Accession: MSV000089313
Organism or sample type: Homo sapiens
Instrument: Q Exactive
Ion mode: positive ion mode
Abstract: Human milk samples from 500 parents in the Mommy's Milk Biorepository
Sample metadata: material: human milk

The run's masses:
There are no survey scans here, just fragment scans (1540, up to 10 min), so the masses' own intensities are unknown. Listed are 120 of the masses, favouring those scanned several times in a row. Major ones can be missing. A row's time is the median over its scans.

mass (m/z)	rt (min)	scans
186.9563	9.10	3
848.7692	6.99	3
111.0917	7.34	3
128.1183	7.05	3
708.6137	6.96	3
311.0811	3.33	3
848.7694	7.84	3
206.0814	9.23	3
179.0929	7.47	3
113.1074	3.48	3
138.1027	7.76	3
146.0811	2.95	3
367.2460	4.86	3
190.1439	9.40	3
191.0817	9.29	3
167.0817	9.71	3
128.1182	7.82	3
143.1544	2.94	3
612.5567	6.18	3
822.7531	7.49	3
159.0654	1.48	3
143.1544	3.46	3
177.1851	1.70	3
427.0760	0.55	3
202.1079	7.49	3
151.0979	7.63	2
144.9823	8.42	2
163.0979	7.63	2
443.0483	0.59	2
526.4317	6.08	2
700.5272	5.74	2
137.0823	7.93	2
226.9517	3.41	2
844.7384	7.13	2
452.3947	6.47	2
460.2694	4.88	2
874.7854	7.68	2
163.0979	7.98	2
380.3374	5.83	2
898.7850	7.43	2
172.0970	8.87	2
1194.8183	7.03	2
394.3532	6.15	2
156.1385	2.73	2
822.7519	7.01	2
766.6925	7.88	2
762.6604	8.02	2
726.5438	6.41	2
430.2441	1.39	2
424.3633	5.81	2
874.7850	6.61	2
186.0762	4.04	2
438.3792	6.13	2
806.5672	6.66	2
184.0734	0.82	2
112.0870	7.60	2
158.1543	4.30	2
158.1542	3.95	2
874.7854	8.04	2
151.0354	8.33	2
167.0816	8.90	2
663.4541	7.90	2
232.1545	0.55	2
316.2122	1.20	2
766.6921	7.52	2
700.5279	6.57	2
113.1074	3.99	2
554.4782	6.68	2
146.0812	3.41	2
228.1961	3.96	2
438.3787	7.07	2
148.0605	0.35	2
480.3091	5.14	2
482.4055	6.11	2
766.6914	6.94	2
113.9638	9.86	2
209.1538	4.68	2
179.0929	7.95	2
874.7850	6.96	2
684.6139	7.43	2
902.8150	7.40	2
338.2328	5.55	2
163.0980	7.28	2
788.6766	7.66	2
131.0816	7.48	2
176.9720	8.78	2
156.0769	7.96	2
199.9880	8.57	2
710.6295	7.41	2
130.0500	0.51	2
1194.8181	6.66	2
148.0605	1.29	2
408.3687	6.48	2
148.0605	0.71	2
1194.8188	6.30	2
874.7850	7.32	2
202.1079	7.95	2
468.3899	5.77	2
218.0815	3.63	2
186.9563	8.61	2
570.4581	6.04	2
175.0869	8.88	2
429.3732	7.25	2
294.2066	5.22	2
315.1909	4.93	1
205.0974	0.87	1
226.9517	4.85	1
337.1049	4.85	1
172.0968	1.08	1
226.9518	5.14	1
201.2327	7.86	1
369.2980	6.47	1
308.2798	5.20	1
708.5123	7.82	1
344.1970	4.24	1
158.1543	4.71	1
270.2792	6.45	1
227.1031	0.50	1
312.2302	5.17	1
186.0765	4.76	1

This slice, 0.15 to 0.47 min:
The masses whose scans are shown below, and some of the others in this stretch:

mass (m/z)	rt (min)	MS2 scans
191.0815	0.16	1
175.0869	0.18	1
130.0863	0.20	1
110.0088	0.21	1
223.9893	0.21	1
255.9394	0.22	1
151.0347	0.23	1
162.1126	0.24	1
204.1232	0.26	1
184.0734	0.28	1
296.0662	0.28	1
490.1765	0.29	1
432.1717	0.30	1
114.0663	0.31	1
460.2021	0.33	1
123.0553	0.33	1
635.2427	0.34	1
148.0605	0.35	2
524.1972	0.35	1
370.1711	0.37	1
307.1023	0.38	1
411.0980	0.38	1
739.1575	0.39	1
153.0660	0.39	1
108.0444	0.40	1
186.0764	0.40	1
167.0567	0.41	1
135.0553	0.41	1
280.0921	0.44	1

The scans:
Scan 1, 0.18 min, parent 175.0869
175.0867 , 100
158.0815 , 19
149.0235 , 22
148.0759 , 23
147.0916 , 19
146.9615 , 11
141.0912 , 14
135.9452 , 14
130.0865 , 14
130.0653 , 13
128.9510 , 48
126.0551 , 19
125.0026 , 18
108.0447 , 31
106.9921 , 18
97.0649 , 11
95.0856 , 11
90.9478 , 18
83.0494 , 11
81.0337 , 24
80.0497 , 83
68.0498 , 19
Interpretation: Ion formula probably C10H11N2O+. This scan alone may not settle the call.

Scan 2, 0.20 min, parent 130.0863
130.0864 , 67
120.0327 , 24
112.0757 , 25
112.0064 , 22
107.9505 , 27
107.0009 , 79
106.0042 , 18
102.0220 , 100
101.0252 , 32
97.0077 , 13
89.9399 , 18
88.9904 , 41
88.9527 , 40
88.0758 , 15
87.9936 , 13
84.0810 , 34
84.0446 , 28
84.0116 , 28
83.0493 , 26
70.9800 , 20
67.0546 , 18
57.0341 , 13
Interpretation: Likely formula C6H11NO2 ([M+H]+, ion C6H12NO2+). Some main peaks are unassigned, so the spectrum may be mixed.

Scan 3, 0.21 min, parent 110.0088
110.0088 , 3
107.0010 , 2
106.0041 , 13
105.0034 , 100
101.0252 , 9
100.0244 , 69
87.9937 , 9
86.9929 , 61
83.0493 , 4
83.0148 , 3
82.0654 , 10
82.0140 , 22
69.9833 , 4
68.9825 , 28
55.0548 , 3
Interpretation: Reads as magnesium adduct ion (MgC3H4NO2+). Estimated probability 0.96.

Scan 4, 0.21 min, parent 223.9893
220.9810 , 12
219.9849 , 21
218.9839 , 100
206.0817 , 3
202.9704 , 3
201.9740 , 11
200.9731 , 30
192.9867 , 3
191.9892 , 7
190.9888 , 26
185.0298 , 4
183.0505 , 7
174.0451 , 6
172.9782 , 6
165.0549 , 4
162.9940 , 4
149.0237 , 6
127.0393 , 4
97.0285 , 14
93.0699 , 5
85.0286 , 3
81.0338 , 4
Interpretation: Reads as inorganic or metal-containing ion. Estimated probability 0.80.

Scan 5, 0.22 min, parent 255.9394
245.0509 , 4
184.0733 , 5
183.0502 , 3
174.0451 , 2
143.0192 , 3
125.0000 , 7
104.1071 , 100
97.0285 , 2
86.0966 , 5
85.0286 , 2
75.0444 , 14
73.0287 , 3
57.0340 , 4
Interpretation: Reads as inorganic or metal-containing ion. This scan alone may not settle the call. Estimated probability 0.76.

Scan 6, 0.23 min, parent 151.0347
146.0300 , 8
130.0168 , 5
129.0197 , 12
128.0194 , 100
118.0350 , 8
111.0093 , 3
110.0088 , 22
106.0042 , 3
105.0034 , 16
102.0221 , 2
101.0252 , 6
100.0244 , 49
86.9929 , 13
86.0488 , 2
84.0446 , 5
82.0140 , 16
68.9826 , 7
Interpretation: Reads as magnesium adduct ion (MgC5H7N2O2+). Estimated probability 0.79.

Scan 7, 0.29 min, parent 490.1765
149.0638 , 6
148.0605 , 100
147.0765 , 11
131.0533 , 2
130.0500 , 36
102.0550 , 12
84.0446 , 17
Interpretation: Reads as magnesium adduct ion (MgC17H30N4O11+). Estimated probability 0.56.

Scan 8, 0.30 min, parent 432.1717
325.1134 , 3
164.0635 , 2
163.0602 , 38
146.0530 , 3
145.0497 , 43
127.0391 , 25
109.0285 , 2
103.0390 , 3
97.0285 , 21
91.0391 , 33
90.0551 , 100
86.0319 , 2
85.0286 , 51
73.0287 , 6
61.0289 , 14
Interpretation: Ion formula probably C15H30NO13+. Estimated probability 0.58.
Annotated peaks:
61.0289 C2H5O2+
73.0287 C3H5O2+
85.0286 C4H5O2+
91.0391 C3H7O3+
97.0285 C5H5O2+
127.0391 C6H7O3+
145.0497 C6H9O4+
163.0602 C6H11O5+

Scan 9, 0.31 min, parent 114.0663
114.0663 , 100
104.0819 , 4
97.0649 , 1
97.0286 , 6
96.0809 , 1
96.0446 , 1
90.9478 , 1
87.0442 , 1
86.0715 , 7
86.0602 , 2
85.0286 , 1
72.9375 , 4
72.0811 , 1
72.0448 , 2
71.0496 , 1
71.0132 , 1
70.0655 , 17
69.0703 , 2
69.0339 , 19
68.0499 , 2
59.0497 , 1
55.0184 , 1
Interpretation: Composition C4H8N3O+; not identified further.

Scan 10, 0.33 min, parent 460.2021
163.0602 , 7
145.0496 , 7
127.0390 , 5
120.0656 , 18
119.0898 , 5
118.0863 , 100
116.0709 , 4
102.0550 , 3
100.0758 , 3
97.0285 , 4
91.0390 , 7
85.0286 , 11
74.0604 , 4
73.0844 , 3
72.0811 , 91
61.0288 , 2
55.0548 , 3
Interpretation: Low-mass fragments fit 163.0602 C6H11O5+, 145.0496 C6H9O4+, 127.0390 C6H7O3+, 120.0656 C4H10NO3+, 118.0863 C5H12NO2+, 91.0390 C3H7O3+, 85.0286 C4H5O2+, 72.0811 C4H10N+. Formula candidates: C17H34NO13+ 0.40. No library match.

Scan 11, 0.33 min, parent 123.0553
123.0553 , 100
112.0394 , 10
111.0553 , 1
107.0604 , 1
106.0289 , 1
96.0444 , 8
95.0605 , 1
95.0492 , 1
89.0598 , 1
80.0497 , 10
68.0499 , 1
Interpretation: Likely formula C6H6N2O ([M+H]+, ion C6H7N2O+). Estimated probability 0.95. Likely class: Pyridines and derivatives.
Annotated peaks:
68.0499 C4H6N+ (C2HNO lost)
80.0497 C5H6N+ (HNCO lost)
95.0605 C5H7N2+ (CO lost)
96.0444 C5H6NO+ (HCN lost)
106.0289 C6H4NO+ (NH3 lost)
123.0553 C6H7N2O+ (precursor)
Candidates for C6H6N2O [M+H]+, with the chance of each:
Nicotinamide, NC(=O)c1cccnc1, p=38%
2-methanimidoylpyridin-3-ol, N=Cc1ncccc1O, p=14%
4H-pyrrolo[1,2-e][1,2,5]oxadiazine, C1=NOc2cccn2C1, p=8%
2-(methylideneamino)pyridin-3-ol, C=Nc1ncccc1O, p=5%
6-methanimidoylpyridin-3-ol, N=Cc1ccc(O)cn1, p=5%
other, p=30%

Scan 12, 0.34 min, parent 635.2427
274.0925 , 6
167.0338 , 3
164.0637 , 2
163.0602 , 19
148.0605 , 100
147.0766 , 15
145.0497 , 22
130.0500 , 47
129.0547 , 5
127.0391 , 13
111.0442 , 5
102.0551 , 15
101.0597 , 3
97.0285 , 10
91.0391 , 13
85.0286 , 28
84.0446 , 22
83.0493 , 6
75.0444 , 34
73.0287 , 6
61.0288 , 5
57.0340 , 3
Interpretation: Low-mass fragments fit 163.0602 C6H11O5+, 148.0605 C5H10NO4+, 147.0766 C5H11N2O3+, 145.0497 C6H9O4+, 130.0500 C5H8NO3+, 127.0391 C6H7O3+, 111.0442 C6H7O2+, 102.0551 C4H8NO2+, 97.0285 C5H5O2+, 91.0391 C3H7O3+, 85.0286 C4H5O2+, 84.0446 C4H6NO+, 83.0493 C5H7O+, 75.0444 C3H7O2+, 73.0287 C3H5O2+. Commonly read as 163.0602 (hexose oxonium), 84.0446 (glutamate or glutamine fragment), though other structures fit. Formula candidates: C34H39N2O8S+ 0.22. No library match.

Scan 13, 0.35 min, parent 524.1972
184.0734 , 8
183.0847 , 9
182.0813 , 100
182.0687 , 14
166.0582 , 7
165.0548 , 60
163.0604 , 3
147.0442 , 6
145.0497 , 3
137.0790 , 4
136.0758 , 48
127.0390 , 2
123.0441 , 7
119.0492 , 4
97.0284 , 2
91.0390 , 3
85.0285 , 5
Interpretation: Low-mass fragments fit 136.0758 C8H10NO+, 123.0441 C7H7O2+. Commonly read as 136.0758 (tyrosine immonium), though other structures fit. No formula scored well. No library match.

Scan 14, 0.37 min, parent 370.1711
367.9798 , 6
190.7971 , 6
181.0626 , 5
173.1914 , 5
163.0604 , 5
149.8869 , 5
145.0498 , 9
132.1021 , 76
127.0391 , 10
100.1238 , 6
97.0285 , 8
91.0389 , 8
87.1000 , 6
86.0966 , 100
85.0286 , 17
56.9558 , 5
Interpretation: Ion formula probably C14H28NO10+. This ion alone may not settle the call. Estimated probability 0.78.
Annotated peaks:
85.0286 C4H5O2+
86.0966 C5H12N+
91.0389 C3H7O3+
97.0285 C5H5O2+
127.0391 C6H7O3+
132.1021 C6H14NO2+
145.0498 C6H9O4+
163.0604 C6H11O5+

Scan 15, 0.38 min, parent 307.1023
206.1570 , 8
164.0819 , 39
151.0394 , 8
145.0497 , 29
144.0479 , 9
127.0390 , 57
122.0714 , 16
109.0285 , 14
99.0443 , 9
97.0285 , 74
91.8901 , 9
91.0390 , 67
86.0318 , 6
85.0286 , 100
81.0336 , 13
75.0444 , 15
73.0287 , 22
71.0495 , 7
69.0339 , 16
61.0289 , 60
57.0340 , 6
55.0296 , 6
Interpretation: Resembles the [M+H-H2O]+ spectrum of Melibiose (OCC1OC(OCC2OC(O)C(O)C(O)C2O)C(O)C(O)C1O, m/z 325.1129); the precursor differs by -H2O. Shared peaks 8, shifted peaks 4. Ion formula C12H19O9+. Treat the relationship as a lead only.
Annotated peaks:
57.0340 C3H5O+
61.0289 C2H5O2+
69.0339 C4H5O+
71.0495 C4H7O+
73.0287 C3H5O2+
81.0336 C5H5O+
85.0286 C4H5O2+
91.0390 C3H7O3+
97.0285 C5H5O2+
99.0443 C5H7O2+
109.0285 C6H5O2+ (C6H14O7 lost)
127.0390 C6H7O3+ (C6H12O6 lost)
145.0497 C6H9O4+ (C6H10O5 lost)

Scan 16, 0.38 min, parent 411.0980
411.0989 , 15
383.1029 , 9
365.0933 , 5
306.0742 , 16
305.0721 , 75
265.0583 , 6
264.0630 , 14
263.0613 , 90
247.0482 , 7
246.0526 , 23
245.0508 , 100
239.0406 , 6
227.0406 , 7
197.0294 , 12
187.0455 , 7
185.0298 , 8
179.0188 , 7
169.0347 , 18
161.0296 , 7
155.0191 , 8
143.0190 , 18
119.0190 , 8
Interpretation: Formula candidates: C16H19N4O7S+ 0.11. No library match.

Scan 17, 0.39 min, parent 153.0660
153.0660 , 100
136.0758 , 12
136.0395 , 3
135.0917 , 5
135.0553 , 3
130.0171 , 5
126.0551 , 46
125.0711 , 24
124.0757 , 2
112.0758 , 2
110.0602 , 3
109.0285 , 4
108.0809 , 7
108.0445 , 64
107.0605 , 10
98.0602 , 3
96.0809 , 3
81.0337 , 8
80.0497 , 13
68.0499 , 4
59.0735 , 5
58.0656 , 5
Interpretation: Likely formula C7H8N2O2 ([M+H]+, ion C7H9N2O2+). Estimated probability 0.85.
Annotated peaks:
68.0499 C4H6N+ (C3H3NO2 lost)
80.0497 C5H6N+ (C2H3NO2 lost)
81.0337 C5H5O+ (C2H4N2O lost)
107.0605 C6H7N2+ (CH2O2 lost)
108.0445 C6H6NO+ (CH3NO lost)
109.0285 C6H5O2+ (CH4N2 lost)
110.0602 C6H8NO+ (HNCO lost)
125.0711 C6H9N2O+ (CO lost)
126.0551 C6H8NO2+ (HCN lost)
135.0553 C7H7N2O+ (H2O lost)
153.0660 C7H9N2O2+ (precursor)

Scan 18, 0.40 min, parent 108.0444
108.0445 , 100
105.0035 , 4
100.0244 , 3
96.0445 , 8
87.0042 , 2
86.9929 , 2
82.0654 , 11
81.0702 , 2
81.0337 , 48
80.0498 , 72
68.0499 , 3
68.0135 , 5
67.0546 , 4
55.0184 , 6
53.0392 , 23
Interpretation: Composition C6H6NO+; not identified further. Estimated probability 0.99.
Annotated peaks:
53.0392 C4H5+ (C2HNO lost)
55.0184 C3H3O+ (C3H3N lost)
68.0135 C3H2NO+ (C3H4 lost)
80.0498 C5H6N+ (CO lost)
81.0337 C5H5O+ (HCN lost)
108.0445 C6H6NO+ (precursor)
Candidates, with the chance of each:
3-amino-4-hydroxycyclohexa-2,5-dien-1-one, NC1=CC(=O)C=CC1O as [M+H-H2O]+, p=9%
Pyridine-3-carbaldehyde, O=Cc1cccnc1 as [M+H]+, p=5%
other, p=86%

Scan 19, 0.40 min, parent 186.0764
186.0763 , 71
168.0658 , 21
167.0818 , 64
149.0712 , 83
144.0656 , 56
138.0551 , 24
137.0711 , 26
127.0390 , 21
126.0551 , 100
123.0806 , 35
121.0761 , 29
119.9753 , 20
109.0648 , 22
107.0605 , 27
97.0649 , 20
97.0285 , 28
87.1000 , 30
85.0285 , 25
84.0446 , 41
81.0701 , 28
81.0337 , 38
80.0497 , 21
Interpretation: Ion formula probably C8H12NO4+. Estimated probability 0.89.
Annotated peaks:
80.0497 C5H6N+ (C3H6O4 lost)
81.0337 C5H5O+ (C3H7NO3 lost)
81.0701 C6H9+ (C2H3NO4 lost)
84.0446 C4H6NO+ (C4H6O3 lost)
85.0285 C4H5O2+ (C4H7NO2 lost)
97.0285 C5H5O2+ (C3H7NO2 lost)
97.0649 C6H9O+ (C2H3NO3 lost)
109.0648 C7H9O+ (CH3NO3 lost)
126.0551 C6H8NO2+ (C2H4O2 lost)
127.0390 C6H7O3+ (C2H5NO lost)
138.0551 C7H8NO2+ (CH4O2 lost)
144.0656 C6H10NO3+ (C2H2O lost)
168.0658 C8H10NO3+ (H2O lost)
186.0763 C8H12NO4+ (precursor)

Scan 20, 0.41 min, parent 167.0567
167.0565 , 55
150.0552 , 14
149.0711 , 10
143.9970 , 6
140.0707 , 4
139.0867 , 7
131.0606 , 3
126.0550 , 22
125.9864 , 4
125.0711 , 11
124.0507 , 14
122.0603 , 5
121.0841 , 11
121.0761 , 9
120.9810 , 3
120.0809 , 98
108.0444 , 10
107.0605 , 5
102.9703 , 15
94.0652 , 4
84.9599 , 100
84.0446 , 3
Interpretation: Composition C6H7N4O2+; not identified further. This scan alone may not settle the call. Some main peaks are unassigned, so the spectrum may be mixed.

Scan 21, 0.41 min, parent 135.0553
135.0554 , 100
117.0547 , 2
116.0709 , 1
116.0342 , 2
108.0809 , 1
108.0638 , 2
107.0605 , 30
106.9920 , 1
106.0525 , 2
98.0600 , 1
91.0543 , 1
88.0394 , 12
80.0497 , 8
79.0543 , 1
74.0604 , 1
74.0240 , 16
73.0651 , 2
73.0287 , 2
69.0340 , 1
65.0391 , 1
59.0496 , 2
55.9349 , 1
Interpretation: Composition C7H7N2O+; not identified further. Estimated probability 1.00.
Annotated peaks:
69.0340 C4H5O+ (C3H2N2 lost)
80.0497 C5H6N+ (C2HNO lost)
107.0605 C6H7N2+ (CO lost)
135.0554 C7H7N2O+ (precursor)

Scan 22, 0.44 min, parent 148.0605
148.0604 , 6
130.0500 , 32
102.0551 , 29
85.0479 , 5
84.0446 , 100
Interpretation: Level 2: glutamic acid | C5H9NO4 | [M+H]+ | NC(CCC(=O)O)C(=O)O. Compound class: Organic acids and derivatives / Carboxylic acids and derivatives.
Annotated peaks:
84.0446 C4H6NO+ (CH2O2 + H2O lost)
102.0551 C4H8NO2+ (CH2O2 lost)
130.0500 C5H8NO3+ (H2O lost)
148.0604 C5H10NO4+ (precursor)

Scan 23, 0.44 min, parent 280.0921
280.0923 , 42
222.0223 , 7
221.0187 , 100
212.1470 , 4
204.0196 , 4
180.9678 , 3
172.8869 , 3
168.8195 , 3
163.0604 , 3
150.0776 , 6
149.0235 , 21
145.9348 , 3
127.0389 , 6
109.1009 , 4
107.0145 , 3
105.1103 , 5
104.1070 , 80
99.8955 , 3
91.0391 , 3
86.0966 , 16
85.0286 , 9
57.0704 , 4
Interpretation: [M+Na]+ of C8H20NO6P: Glycero-3-phosphocholine, C[N+](C)(C)CCOP(=O)([O-])OCC(O)CO. Estimated probability 0.94. Likely class: Glycerophospholipids.
Annotated peaks:
85.0286 C4H5O2+
86.0966 C5H12N+ (C3H8NaO6P lost)
104.1070 C5H14NO+ choline
127.0389 C6H7O3+
221.0187 C5H11NaO6P+ (*CCOP(=O)([O-])OCC(O)CO)
280.0923 C8H20NNaO6P+ (precursor)
Candidates for C8H20NO6P [M+Na]+, with the chance of each:
Glycero-3-phosphocholine, C[N+](C)(C)CCOP(=O)([O-])OCC(O)CO, p=94%
other, p=6%

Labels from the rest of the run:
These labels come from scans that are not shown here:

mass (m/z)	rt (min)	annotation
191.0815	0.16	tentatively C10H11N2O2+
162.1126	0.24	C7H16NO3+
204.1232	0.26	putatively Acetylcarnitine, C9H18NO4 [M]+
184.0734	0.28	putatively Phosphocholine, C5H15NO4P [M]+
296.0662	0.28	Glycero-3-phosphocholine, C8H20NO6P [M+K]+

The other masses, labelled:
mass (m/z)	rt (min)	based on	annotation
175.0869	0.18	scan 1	tentatively C10H11N2O+
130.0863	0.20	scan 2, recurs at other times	probably C6H11NO2 [M+H]+ (the spectrum may be mixed) (perhaps background, or a peak's tail)
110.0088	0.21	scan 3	probably a magnesium adduct ion
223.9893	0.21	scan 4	probably an inorganic or metal-containing ion
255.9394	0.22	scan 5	probably an inorganic or metal-containing ion
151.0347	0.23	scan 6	probably a magnesium adduct ion
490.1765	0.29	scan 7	probably a magnesium adduct ion
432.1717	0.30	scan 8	tentatively C15H30NO13+
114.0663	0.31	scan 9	probably C4H8N3O+
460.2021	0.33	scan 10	unassigned
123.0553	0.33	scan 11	probably C6H6N2O [M+H]+
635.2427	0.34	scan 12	unassigned
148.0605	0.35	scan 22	putatively glutamic acid, C5H9NO4 [M+H]+
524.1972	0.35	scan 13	unassigned
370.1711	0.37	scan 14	tentatively C14H28NO10+
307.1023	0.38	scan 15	C12H19O9+
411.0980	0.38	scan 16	unassigned
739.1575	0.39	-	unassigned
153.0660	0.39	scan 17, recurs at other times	probably C7H8N2O2 [M+H]+ (perhaps background, or a peak's tail)
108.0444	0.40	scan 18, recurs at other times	C6H6NO+ (perhaps background, or a peak's tail)
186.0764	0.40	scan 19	tentatively C8H12NO4+
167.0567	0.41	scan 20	probably C6H7N4O2+ (the spectrum may be mixed)
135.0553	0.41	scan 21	C7H7N2O+
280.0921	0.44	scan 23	Glycero-3-phosphocholine, C8H20NO6P [M+Na]+